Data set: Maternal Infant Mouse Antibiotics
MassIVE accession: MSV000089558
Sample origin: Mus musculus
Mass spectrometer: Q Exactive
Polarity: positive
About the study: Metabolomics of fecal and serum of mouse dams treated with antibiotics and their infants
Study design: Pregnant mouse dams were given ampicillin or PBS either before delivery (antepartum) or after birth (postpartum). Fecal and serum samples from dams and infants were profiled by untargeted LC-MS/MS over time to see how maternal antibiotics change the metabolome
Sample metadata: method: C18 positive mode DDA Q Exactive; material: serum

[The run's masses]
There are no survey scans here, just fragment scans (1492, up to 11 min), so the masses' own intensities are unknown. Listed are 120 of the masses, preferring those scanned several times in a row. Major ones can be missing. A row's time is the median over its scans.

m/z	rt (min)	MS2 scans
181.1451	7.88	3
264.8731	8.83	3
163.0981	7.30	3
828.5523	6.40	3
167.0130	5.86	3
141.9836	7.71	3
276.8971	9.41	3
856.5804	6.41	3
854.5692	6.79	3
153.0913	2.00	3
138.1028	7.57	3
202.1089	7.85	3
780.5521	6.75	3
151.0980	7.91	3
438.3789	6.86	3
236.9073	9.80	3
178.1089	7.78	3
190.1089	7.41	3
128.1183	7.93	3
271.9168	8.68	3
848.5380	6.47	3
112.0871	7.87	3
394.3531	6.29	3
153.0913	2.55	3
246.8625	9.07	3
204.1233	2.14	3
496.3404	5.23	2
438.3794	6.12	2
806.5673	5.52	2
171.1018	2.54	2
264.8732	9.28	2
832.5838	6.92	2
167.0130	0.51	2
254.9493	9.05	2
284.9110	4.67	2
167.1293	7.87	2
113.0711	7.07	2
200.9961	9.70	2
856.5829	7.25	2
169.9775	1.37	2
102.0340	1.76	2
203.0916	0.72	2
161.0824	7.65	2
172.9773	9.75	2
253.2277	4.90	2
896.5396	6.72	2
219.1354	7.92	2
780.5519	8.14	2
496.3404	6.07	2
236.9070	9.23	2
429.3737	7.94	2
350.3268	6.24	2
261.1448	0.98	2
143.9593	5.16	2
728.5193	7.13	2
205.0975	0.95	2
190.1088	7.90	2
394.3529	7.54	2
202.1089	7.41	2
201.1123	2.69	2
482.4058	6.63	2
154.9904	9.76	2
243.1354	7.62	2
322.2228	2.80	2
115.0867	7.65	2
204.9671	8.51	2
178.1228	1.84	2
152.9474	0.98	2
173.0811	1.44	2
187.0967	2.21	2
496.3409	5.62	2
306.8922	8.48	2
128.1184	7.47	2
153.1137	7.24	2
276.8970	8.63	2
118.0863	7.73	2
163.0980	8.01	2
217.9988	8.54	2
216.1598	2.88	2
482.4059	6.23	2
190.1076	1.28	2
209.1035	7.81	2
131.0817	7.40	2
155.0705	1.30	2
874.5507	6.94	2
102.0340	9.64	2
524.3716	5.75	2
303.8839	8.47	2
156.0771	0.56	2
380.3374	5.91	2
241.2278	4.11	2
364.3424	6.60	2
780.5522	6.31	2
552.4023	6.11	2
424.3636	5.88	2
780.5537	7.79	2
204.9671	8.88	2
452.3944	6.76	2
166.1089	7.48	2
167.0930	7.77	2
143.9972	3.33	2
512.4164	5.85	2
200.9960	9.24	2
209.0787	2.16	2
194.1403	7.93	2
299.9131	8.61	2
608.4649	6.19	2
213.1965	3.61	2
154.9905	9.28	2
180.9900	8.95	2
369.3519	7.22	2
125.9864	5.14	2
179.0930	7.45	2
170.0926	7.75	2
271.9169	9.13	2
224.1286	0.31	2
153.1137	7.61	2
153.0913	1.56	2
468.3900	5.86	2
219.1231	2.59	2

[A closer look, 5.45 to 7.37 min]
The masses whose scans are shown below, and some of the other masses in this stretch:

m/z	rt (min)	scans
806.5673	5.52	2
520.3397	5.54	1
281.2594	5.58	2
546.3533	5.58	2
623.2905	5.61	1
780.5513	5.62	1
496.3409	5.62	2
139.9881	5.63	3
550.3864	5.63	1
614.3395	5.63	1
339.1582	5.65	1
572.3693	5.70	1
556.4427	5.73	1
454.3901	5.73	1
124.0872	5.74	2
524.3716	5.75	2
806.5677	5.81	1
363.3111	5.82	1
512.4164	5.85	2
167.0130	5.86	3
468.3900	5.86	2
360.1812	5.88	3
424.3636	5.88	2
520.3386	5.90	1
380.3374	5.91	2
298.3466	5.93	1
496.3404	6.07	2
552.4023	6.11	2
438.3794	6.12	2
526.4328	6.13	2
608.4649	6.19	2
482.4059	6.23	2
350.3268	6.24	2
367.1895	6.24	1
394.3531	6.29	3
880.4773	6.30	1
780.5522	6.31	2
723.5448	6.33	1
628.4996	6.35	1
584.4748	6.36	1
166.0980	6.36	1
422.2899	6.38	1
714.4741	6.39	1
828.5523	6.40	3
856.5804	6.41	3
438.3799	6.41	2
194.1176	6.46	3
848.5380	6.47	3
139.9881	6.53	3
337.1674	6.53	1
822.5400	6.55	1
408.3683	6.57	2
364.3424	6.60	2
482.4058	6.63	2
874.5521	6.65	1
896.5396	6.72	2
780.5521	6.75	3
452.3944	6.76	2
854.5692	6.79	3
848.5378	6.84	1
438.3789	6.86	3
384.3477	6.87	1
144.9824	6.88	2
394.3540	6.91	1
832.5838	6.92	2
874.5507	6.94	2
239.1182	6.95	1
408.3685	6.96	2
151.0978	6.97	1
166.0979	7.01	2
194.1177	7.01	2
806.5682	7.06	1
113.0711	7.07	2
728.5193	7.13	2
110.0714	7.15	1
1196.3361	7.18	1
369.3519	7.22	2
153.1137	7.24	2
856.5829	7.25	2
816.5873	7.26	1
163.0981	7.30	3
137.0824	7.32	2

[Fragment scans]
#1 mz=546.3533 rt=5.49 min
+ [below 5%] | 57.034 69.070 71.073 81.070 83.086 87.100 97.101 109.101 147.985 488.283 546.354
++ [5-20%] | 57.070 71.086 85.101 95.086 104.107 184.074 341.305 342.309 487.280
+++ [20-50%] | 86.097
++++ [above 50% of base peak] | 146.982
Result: Composition C26H54NNaO7P+; not identified further. (p = 1.00). Class: Glycerophospholipids.
Peak assignments: 57.070 C4H9+; 71.086 C5H11+; 81.070 C6H9+; 83.086 C6H11+; 85.101 C6H13+; 86.097 C5H12N+; 95.086 C7H11+; 104.107 C5H14NO+; 146.982 C2H5NaO4P+; 341.305 C21H41O3+; 487.280 C23H45NaO7P+ (loss of C3H9N); 546.354 precursor

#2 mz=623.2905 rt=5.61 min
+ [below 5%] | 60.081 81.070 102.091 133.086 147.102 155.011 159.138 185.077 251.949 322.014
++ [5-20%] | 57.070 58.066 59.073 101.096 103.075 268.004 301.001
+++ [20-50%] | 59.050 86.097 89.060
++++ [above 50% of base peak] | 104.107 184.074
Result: By mass alone: 104.107 C5H14NO+, 103.075 C5H11O2+, 101.096 C6H13O+, 89.060 C4H9O2+, 86.097 C5H12N+, 59.050 C3H7O+, 58.066 C3H8N+, 57.070 C4H9+. Possible markers: 104.107 (choline), 89.060 (polyethylene glycol unit).

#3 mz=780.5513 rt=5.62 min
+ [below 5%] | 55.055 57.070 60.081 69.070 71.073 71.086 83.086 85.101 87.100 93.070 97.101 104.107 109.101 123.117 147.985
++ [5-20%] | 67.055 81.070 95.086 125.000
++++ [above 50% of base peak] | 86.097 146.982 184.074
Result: Tentatively the lipid PC 36:5 (C44H78NO8P, [M+H]+). (p = 0.69).
Peak assignments: 57.070 C4H9+; 67.055 C5H7+; 81.070 C6H9+; 86.097 C5H12N+; 95.086 C7H11+; 125.000 C2H6O4P+; 184.074 C5H15NO4P+

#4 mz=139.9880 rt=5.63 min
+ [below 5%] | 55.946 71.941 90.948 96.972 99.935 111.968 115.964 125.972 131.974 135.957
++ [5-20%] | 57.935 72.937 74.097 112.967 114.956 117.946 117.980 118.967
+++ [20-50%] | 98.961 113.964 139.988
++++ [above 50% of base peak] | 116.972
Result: Reads as inorganic or metal-containing ion. (p = 0.80)

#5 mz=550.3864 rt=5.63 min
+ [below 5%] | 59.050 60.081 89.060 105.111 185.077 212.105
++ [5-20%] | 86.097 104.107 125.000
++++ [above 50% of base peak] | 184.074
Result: Level 3: LPC 20:1 | C28H56NO7P | [M+H]+. Double-bond position and branching are not determined.
Peak assignments: 86.097 C5H12N+; 104.107 C5H14NO+; 125.000 C2H6O4P+; 184.074 C5H15NO4P+

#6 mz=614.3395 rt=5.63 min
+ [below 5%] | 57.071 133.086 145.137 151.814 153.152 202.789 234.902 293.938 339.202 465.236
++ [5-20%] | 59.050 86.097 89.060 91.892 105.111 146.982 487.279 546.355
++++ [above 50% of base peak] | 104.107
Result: By mass alone: 104.107 C5H14NO+, 89.060 C4H9O2+, 86.097 C5H12N+, 59.050 C3H7O+. Possible markers: 104.107 (choline).

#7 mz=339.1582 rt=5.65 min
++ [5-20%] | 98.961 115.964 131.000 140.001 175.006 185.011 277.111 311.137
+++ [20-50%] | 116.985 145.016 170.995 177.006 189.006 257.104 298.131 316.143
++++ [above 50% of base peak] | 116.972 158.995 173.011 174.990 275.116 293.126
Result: No confident match or formula.

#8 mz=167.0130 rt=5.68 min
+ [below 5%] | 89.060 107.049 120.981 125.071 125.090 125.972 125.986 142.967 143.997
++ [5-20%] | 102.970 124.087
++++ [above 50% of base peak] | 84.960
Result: Reads as calcium adduct ion (CaC5H7N2O2+). (p = 0.89)

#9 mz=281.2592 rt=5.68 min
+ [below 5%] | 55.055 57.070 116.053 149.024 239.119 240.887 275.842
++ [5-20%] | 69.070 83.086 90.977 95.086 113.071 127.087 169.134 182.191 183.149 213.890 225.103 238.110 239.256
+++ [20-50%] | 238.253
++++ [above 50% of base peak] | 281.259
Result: Tentative composition C17H33N2O+. (p = 0.55).
Peak assignments: 55.055 C4H7+; 57.070 C4H9+; 69.070 C5H9+; 83.086 C6H11+; 95.086 C7H11+; 113.071 C5H9N2O+; 127.087 C6H11N2O+; 169.134 C9H17N2O+; 182.191 C12H24N+ (loss of C5H9NO); 183.149 C10H19N2O+ (loss of C7H14); 238.253 C16H32N+ (loss of HNCO); 281.259 precursor
Structure candidates for C17H32N2O [M+H]+, most likely first: 0.08 N-cyanohexadecanamide, CCCCCCCCCCCCCCCC(=O)NC#N; 0.06 3-(7-methyltetradecan-7-yl)-1,2,5-oxadiazole, CCCCCCCC(C)(CCCCCC)c1cnon1; 0.86 other

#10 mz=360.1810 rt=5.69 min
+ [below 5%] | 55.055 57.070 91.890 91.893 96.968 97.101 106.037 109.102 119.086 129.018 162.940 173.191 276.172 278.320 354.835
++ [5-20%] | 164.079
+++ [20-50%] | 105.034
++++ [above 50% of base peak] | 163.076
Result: [M+NH4]+ of C20H22O5; best candidate, uncertain: Di(propylene glycol) dibenzoate, CC(COCC(C)OC(=O)c1ccccc1)OC(=O)c1ccccc1. (p = 0.62). Class: Benzene and substituted derivatives.
Peak assignments: 105.034 C7H5O+; 163.076 C10H11O2+
Structure candidates for C20H22O5 [M+NH4]+, most likely first: 0.62 Di(propylene glycol) dibenzoate, CC(COCC(C)OC(=O)c1ccccc1)OC(=O)c1ccccc1; 0.14 2-(2-benzoyloxypropoxy)propyl benzoate, CC(COC(=O)c1ccccc1)OCC(C)OC(=O)c1ccccc1; 0.06 2-(1-benzoyloxypropan-2-yloxy)propyl benzoate, CC(COC(=O)c1ccccc1)OC(C)COC(=O)c1ccccc1; 0.04 3-(3-benzoyloxypropoxy)propyl benzoate, O=C(OCCCOCCCOC(=O)c1ccccc1)c1ccccc1; 0.14 other

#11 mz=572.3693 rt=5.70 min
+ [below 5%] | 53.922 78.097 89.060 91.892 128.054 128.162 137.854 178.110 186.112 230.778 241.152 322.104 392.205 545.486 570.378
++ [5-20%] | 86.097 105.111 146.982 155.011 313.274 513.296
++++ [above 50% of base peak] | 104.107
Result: Comes out with scan 5, and together they fit one molecule, C28H56NO7P, as [M+H]+ there and [M+Na]+ here. That would make the ion C28H56NNaO7P+.
Peak assignments: 86.097 C5H12N+; 104.107 C5H14NO+; 146.982 C2H5NaO4P+; 313.274 C19H37O3+; 513.296 C25H47NaO7P+ (loss of C3H9N)

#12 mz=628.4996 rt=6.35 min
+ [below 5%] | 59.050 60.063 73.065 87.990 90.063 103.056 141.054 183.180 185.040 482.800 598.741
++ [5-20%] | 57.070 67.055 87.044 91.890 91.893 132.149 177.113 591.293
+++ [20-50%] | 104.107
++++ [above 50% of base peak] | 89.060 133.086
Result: Composition C32H70NO10+; not identified further. (p = 0.96). Class: Organooxygen compounds.
Peak assignments: 57.070 C4H9+; 67.055 C5H7+; 73.065 C4H9O+; 87.044 C4H7O2+; 89.060 C4H9O2+; 133.086 C6H13O3+; 141.054 C7H9O3+; 177.113 C8H17O4+

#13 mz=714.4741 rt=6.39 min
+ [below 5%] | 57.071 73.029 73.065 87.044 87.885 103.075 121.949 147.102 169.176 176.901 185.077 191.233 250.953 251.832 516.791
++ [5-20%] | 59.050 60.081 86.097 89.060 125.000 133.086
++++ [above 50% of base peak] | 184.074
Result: Composition C38H69NO9P+; not identified further. (p = 0.90). Class: Glycerophospholipids.
Peak assignments: 59.050 C3H7O+; 60.081 C3H10N+; 86.097 C5H12N+; 125.000 C2H6O4P+; 184.074 C5H15NO4P+

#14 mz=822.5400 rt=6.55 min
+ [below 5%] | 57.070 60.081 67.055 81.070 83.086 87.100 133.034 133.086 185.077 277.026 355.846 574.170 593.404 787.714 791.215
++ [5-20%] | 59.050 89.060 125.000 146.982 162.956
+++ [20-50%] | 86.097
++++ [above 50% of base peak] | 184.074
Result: By mass alone: 89.060 C4H9O2+, 86.097 C5H12N+, 59.050 C3H7O+.

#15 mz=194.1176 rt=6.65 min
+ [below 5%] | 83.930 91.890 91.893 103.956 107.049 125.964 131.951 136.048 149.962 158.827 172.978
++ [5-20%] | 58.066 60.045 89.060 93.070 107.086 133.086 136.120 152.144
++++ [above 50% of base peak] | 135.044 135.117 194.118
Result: Tentative composition C11H16NO2+. (p = 0.80).
Peak assignments: 58.066 C3H8N+; 60.045 C2H6NO+; 93.070 C7H9+; 107.086 C8H11+ (loss of C3H5NO2); 135.044 C8H7O2+ (loss of C3H9N); 135.117 C10H15+ (loss of CHNO2); 194.118 precursor

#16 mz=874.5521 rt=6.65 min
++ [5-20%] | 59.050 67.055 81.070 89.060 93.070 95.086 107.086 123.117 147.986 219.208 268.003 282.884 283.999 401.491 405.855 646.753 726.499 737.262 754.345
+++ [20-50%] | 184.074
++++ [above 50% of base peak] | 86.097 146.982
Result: By mass alone: 123.117 C9H15+, 107.086 C8H11+, 95.086 C7H11+, 93.070 C7H9+, 89.060 C4H9O2+, 86.097 C5H12N+, 81.070 C6H9+, 67.055 C5H7+, 59.050 C3H7O+. Possible markers: 89.060 (polyethylene glycol unit).

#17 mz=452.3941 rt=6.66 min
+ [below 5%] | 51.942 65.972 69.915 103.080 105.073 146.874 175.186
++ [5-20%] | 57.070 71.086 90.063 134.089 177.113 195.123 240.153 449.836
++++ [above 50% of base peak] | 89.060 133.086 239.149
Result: Likely CCCCCCCCCCCCCCOCCOCCOCCOCCOCCO or a close isomer (C24H50O6, [M+NH4]+). (p = 0.73). Class: Organooxygen compounds.
Peak assignments: 57.070 C4H9+; 71.086 C5H11+; 195.123 C8H19O5+; 239.149 C10H23O6+

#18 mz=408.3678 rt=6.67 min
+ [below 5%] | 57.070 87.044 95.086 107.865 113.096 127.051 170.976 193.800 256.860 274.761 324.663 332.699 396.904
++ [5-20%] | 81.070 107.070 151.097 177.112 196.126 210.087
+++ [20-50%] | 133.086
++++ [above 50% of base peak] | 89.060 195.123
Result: [M+NH4]+ of C22H46O5; a weak lead is 2-[2-[2-(2-tetradecoxyethoxy)ethoxy]ethoxy]ethanol, CCCCCCCCCCCCCCOCCOCCOCCOCCO or something close to it. (p = 0.62). Class: Organooxygen compounds.
Peak assignments: 57.070 C4H9+; 81.070 C6H9+; 107.070 C4H11O3+; 151.097 C6H15O4+; 195.123 C8H19O5+

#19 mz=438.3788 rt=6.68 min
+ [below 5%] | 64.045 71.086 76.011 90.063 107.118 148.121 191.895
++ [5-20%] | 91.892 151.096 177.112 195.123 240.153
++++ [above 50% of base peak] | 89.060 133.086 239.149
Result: C23H52NO6+; most likely C23H48O6 as [M+NH4]+. No structure assigned. (p = 0.90).
Peak assignments: 71.086 C5H11+; 151.096 C6H15O4+; 195.123 C8H19O5+; 239.149 C10H23O6+
Structure candidates for C23H48O6 [M+NH4]+, most likely first: 0.13 2-[2-[2-[2-(2-tridecoxyethoxy)ethoxy]ethoxy]ethoxy]ethanol, CCCCCCCCCCCCCOCCOCCOCCOCCOCCO; 0.08 CCCCCCCCCCCC(C)OCCOCCOCCOCCOCCO (in silico); 0.03 CCCCCCCC(CCCCC)OCCOCCOCCOCCOCCO; 0.76 other

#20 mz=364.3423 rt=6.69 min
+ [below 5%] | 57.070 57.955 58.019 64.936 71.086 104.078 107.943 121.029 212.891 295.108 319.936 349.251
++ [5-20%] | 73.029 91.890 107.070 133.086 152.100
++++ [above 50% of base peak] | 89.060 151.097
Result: [M+NH4]+ of C20H42O4; a weak lead is 2-[2-(2-tetradecoxyethoxy)ethoxy]ethanol, CCCCCCCCCCCCCCOCCOCCOCCO or something close to it. (p = 0.50). Class: Organooxygen compounds.
Peak assignments: 57.070 C4H9+; 71.086 C5H11+; 73.029 C3H5O2+; 107.070 C4H11O3+; 151.097 C6H15O4+

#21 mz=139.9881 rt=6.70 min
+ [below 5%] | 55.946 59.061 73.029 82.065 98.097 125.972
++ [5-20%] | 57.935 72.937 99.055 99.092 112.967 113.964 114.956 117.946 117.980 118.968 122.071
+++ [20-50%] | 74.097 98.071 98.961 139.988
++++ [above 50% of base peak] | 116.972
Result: Reads as inorganic or metal-containing ion. A better scan would help confirm this. (p = 0.78)

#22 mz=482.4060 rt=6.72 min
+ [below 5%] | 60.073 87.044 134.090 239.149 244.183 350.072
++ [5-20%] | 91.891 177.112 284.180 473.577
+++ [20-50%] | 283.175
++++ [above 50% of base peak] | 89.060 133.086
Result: C25H56NO7+; most likely C25H52O7 as [M+NH4]+. No structure assigned. (p = 0.81).
Peak assignments: 239.149 C10H23O6+; 283.175 C12H27O7+
Structure candidates for C25H52O7 [M+NH4]+, most likely first: 0.13 CCCCCCCCCCCCCOCCOCCOCCOCCOCCOCCO; 0.07 CCCCCCCCCCCC(C)OCCOCCOCCOCCOCCOCCO (in silico); 0.80 other

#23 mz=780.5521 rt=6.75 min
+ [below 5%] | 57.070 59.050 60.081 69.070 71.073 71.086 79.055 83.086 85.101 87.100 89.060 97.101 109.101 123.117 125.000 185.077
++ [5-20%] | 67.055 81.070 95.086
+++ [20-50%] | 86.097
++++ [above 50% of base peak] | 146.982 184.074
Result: Tentatively the lipid PC 36:5 (C44H78NO8P, [M+H]+). (p = 0.68).
Peak assignments: 67.055 C5H7+; 81.070 C6H9+; 86.097 C5H12N+; 95.086 C7H11+; 125.000 C2H6O4P+; 184.074 C5H15NO4P+

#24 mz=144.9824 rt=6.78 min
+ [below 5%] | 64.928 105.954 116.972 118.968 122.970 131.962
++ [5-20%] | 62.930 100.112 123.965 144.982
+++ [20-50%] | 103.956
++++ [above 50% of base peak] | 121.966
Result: Reads as inorganic or metal-containing ion. (p = 0.80)

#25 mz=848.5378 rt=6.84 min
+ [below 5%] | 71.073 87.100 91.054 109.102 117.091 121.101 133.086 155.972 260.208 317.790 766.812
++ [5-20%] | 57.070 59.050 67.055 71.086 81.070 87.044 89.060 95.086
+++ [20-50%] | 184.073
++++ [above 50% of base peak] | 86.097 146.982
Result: By mass alone: 95.086 C7H11+, 89.060 C4H9O2+, 87.044 C4H7O2+, 86.097 C5H12N+, 81.070 C6H9+, 71.086 C5H11+, 67.055 C5H7+, 59.050 C3H7O+, 57.070 C4H9+.

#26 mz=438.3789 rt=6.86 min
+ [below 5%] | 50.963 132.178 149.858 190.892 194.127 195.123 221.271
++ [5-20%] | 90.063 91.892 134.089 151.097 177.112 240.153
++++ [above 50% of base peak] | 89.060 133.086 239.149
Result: C23H52NO6+; most likely C23H48O6 as [M+NH4]+. No structure assigned. (p = 0.90). Class: Organooxygen compounds.
Peak assignments: 151.097 C6H15O4+; 195.123 C8H19O5+; 239.149 C10H23O6+
Structure candidates for C23H48O6 [M+NH4]+, most likely first: 0.13 2-[2-[2-[2-(2-tridecoxyethoxy)ethoxy]ethoxy]ethoxy]ethanol, CCCCCCCCCCCCCOCCOCCOCCOCCOCCO; 0.08 CCCCCCCCCCCC(C)OCCOCCOCCOCCOCCO (in silico); 0.03 CCCCCCCC(CCCCC)OCCOCCOCCOCCOCCO; 0.76 other

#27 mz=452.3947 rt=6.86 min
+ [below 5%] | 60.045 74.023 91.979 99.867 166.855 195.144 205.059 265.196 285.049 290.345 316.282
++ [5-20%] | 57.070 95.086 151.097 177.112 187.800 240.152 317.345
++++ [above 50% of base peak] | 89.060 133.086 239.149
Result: Likely CCCCCCCCCCCCCCOCCOCCOCCOCCOCCO or a close isomer (C24H50O6, [M+NH4]+). (p = 0.72).
Peak assignments: 57.070 C4H9+; 95.086 C7H11+; 151.097 C6H15O4+; 239.149 C10H23O6+

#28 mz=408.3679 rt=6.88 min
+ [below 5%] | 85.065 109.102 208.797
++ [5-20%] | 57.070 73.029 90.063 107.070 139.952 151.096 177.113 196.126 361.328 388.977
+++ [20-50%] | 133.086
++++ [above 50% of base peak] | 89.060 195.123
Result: [M+NH4]+ of C22H46O5; a weak lead is 2-[2-[2-(2-tetradecoxyethoxy)ethoxy]ethoxy]ethanol, CCCCCCCCCCCCCCOCCOCCOCCOCCO or something close to it. (p = 0.63). Class: Organooxygen compounds.
Peak assignments: 57.070 C4H9+; 73.029 C3H5O2+; 85.065 C5H9O+; 107.070 C4H11O3+; 109.102 C8H13+; 151.096 C6H15O4+; 195.123 C8H19O5+

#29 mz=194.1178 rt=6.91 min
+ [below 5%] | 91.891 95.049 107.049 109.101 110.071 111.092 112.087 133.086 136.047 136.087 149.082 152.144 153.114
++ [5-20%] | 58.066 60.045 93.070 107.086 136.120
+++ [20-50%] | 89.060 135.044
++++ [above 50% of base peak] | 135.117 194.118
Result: Tentative composition C11H16NO2+. (p = 0.80).
Peak assignments: 58.066 C3H8N+; 60.045 C2H6NO+; 93.070 C7H9+; 107.086 C8H11+ (loss of C3H5NO2); 135.044 C8H7O2+ (loss of C3H9N); 135.117 C10H15+ (loss of CHNO2); 194.118 precursor

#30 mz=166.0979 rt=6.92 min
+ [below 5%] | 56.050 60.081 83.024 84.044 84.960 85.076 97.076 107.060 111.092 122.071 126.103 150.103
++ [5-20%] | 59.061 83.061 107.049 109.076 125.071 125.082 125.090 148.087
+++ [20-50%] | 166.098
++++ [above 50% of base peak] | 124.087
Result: C8H12N3O+; most likely C8H11N3O as [M+H]+. No structure assigned. (p = 0.89).
Peak assignments: 59.061 C2H7N2+; 83.061 C4H7N2+ (loss of C4H5NO); 107.049 C7H7O+ (loss of CH5N3); 109.076 C6H9N2+ (loss of C2H3NO); 124.087 C6H10N3+ (loss of C2H2O); 125.071 C6H9N2O+ (loss of C2H3N); 148.087 C8H10N3+ (loss of H2O); 166.098 precursor
Structure candidates for C8H11N3O [M+H]+, most likely first: 0.09 N-(2,5-dimethylpyrimidin-4-yl)acetamide, CC(=O)Nc1nc(C)ncc1C (in silico); 0.04 CC(=O)Nc1cnc(C)nc1C (in silico); 0.04 CC(=O)Nc1nc(C)cnc1C (in silico); 0.83 other

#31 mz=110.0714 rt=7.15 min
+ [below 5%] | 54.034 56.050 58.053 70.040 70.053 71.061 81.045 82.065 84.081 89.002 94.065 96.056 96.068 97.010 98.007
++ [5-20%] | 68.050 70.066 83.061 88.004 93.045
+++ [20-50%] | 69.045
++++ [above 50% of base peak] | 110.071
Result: Level 3: related to the [M+H]+ ion of Betazole, NCCc1cc[nH]n1, with -H2 (-2.0157 Da). That gives C5H7N3 ([M+H]+). The scaffold is a hypothesis.
Peak assignments: 68.050 C4H6N+ (loss of CH2N2); 69.045 C3H5N2+ (loss of C2H3N); 70.066 C4H8N+ (loss of CN2); 71.061 C3H7N2+ (loss of C2HN); 83.061 C4H7N2+ (loss of HCN); 93.045 C5H5N2+ (loss of NH3); 110.071 precursor

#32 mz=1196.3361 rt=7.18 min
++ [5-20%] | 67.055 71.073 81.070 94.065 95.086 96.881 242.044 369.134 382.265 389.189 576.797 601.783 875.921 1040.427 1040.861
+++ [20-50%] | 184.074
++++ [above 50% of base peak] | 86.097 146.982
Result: By mass alone: 95.086 C7H11+, 86.097 C5H12N+, 81.070 C6H9+, 67.055 C5H7+.

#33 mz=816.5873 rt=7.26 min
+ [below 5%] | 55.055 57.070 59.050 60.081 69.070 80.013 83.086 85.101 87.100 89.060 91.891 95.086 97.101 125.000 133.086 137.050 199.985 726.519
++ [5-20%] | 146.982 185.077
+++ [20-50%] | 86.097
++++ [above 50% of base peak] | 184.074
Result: Tentative composition C46H84NNaO7P+. (p = 0.57). Class: Glycerophospholipids.
Peak assignments: 86.097 C5H12N+; 146.982 C2H5NaO4P+

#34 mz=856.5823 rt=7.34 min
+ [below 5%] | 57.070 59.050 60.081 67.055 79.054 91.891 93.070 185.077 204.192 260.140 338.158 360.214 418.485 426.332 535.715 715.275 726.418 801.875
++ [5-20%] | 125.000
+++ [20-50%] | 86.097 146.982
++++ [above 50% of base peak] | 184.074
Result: Lipid PC 42:9 (C50H82NO8P, [M+H]+); chains and positions are not fixed. (p = 0.92).
Peak assignments: 67.055 C5H7+; 86.097 C5H12N+; 125.000 C2H6O4P+; 184.074 C5H15NO4P+

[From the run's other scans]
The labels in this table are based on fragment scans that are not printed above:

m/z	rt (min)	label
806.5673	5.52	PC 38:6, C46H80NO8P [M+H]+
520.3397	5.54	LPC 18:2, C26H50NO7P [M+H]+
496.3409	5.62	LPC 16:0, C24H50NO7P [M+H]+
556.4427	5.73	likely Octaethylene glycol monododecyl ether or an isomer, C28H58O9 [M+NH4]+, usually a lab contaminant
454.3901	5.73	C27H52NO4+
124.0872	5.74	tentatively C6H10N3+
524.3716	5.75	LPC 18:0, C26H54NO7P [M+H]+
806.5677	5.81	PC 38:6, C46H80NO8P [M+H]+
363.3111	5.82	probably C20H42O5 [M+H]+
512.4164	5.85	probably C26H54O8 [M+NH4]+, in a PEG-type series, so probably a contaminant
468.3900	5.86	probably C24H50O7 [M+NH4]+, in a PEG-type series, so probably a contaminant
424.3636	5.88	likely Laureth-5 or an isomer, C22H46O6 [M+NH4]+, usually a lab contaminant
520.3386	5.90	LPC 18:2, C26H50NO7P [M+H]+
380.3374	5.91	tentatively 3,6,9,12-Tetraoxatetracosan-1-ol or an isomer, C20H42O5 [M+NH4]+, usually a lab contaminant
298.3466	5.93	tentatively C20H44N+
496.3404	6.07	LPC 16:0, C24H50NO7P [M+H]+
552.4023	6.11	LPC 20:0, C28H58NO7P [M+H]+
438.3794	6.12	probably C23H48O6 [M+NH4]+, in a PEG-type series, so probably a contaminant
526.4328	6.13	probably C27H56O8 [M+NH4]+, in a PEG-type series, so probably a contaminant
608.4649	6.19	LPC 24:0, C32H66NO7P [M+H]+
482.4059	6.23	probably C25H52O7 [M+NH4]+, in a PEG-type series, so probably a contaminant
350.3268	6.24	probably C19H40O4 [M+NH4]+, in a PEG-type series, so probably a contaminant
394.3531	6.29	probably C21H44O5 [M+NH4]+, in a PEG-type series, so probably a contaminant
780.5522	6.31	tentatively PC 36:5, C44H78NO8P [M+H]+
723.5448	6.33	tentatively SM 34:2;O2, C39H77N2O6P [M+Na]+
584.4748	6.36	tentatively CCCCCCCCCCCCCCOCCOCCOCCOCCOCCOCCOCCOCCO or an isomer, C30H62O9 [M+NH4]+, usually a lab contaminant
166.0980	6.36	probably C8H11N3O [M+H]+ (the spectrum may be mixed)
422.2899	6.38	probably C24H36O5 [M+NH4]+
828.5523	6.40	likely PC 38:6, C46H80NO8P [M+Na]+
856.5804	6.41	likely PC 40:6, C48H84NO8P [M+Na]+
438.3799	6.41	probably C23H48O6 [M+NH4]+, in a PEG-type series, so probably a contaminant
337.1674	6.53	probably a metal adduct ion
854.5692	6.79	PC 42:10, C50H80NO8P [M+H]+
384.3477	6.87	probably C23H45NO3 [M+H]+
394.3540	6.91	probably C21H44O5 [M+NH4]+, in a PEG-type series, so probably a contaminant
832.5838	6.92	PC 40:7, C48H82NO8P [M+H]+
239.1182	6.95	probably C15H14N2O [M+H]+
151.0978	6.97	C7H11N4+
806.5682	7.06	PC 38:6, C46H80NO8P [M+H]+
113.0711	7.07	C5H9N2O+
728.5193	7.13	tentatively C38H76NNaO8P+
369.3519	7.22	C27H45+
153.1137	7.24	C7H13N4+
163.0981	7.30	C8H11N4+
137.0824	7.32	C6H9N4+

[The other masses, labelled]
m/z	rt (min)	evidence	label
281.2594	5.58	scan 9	tentatively C17H33N2O+
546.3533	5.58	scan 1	C26H54NNaO7P+
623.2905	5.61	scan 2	unlabelled
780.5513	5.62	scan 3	tentatively PC 36:5, C44H78NO8P [M+H]+
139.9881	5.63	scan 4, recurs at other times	probably an inorganic or metal-containing ion (perhaps background, or a peak's tail)
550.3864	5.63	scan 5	LPC 20:1, C28H56NO7P [M+H]+
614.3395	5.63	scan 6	unlabelled
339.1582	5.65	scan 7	unlabelled
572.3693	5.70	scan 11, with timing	probably [M+Na]+ of the molecule that gives 550.3864 (LPC 20:1)
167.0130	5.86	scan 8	probably a calcium adduct ion
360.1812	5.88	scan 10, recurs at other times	tentatively Di(propylene glycol) dibenzoate, C20H22O5 [M+NH4]+, usually a lab contaminant (perhaps background, or a peak's tail)
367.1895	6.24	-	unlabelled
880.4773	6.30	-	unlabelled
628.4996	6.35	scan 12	C32H70NO10+, in a PEG-type series, so probably a contaminant
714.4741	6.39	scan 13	C38H69NO9P+
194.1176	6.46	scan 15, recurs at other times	tentatively C11H16NO2+ (perhaps background, or a peak's tail)
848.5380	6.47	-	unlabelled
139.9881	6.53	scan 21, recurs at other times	probably an inorganic or metal-containing ion (perhaps background, or a peak's tail)
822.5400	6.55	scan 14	unlabelled
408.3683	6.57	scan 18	tentatively 2-[2-[2-(2-tetradecoxyethoxy)ethoxy]ethoxy]ethanol or an isomer, C22H46O5 [M+NH4]+, usually a lab contaminant
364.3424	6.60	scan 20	tentatively 2-[2-(2-tetradecoxyethoxy)ethoxy]ethanol or an isomer, C20H42O4 [M+NH4]+, usually a lab contaminant
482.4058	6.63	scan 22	probably C25H52O7 [M+NH4]+, in a PEG-type series, so probably a contaminant
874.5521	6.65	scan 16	unlabelled
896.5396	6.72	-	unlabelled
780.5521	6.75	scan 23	tentatively PC 36:5, C44H78NO8P [M+H]+
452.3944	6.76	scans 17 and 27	likely CCCCCCCCCCCCCCOCCOCCOCCOCCOCCO or an isomer, C24H50O6 [M+NH4]+, usually a lab contaminant
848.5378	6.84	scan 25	unlabelled
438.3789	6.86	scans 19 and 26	probably C23H48O6 [M+NH4]+, in a PEG-type series, so probably a contaminant
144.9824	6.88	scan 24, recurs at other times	probably an inorganic or metal-containing ion (perhaps background, or a peak's tail)
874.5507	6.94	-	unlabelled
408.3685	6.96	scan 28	tentatively 2-[2-[2-(2-tetradecoxyethoxy)ethoxy]ethoxy]ethanol or an isomer, C22H46O5 [M+NH4]+, usually a lab contaminant
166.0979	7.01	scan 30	probably C8H11N3O [M+H]+
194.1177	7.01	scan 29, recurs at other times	tentatively C11H16NO2+ (perhaps background, or a peak's tail)
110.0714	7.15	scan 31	probably C5H7N3 [M+H]+
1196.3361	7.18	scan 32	unlabelled
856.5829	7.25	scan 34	PC 42:9, C50H82NO8P [M+H]+
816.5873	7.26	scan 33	tentatively C46H84NNaO7P+

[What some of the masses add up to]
- At 5.63 min, 2 masses probably come from one molecule, LPC 20:1 (C28H56NO7P): 550.3864 [M+H]+ and 572.3693 [M+Na]+.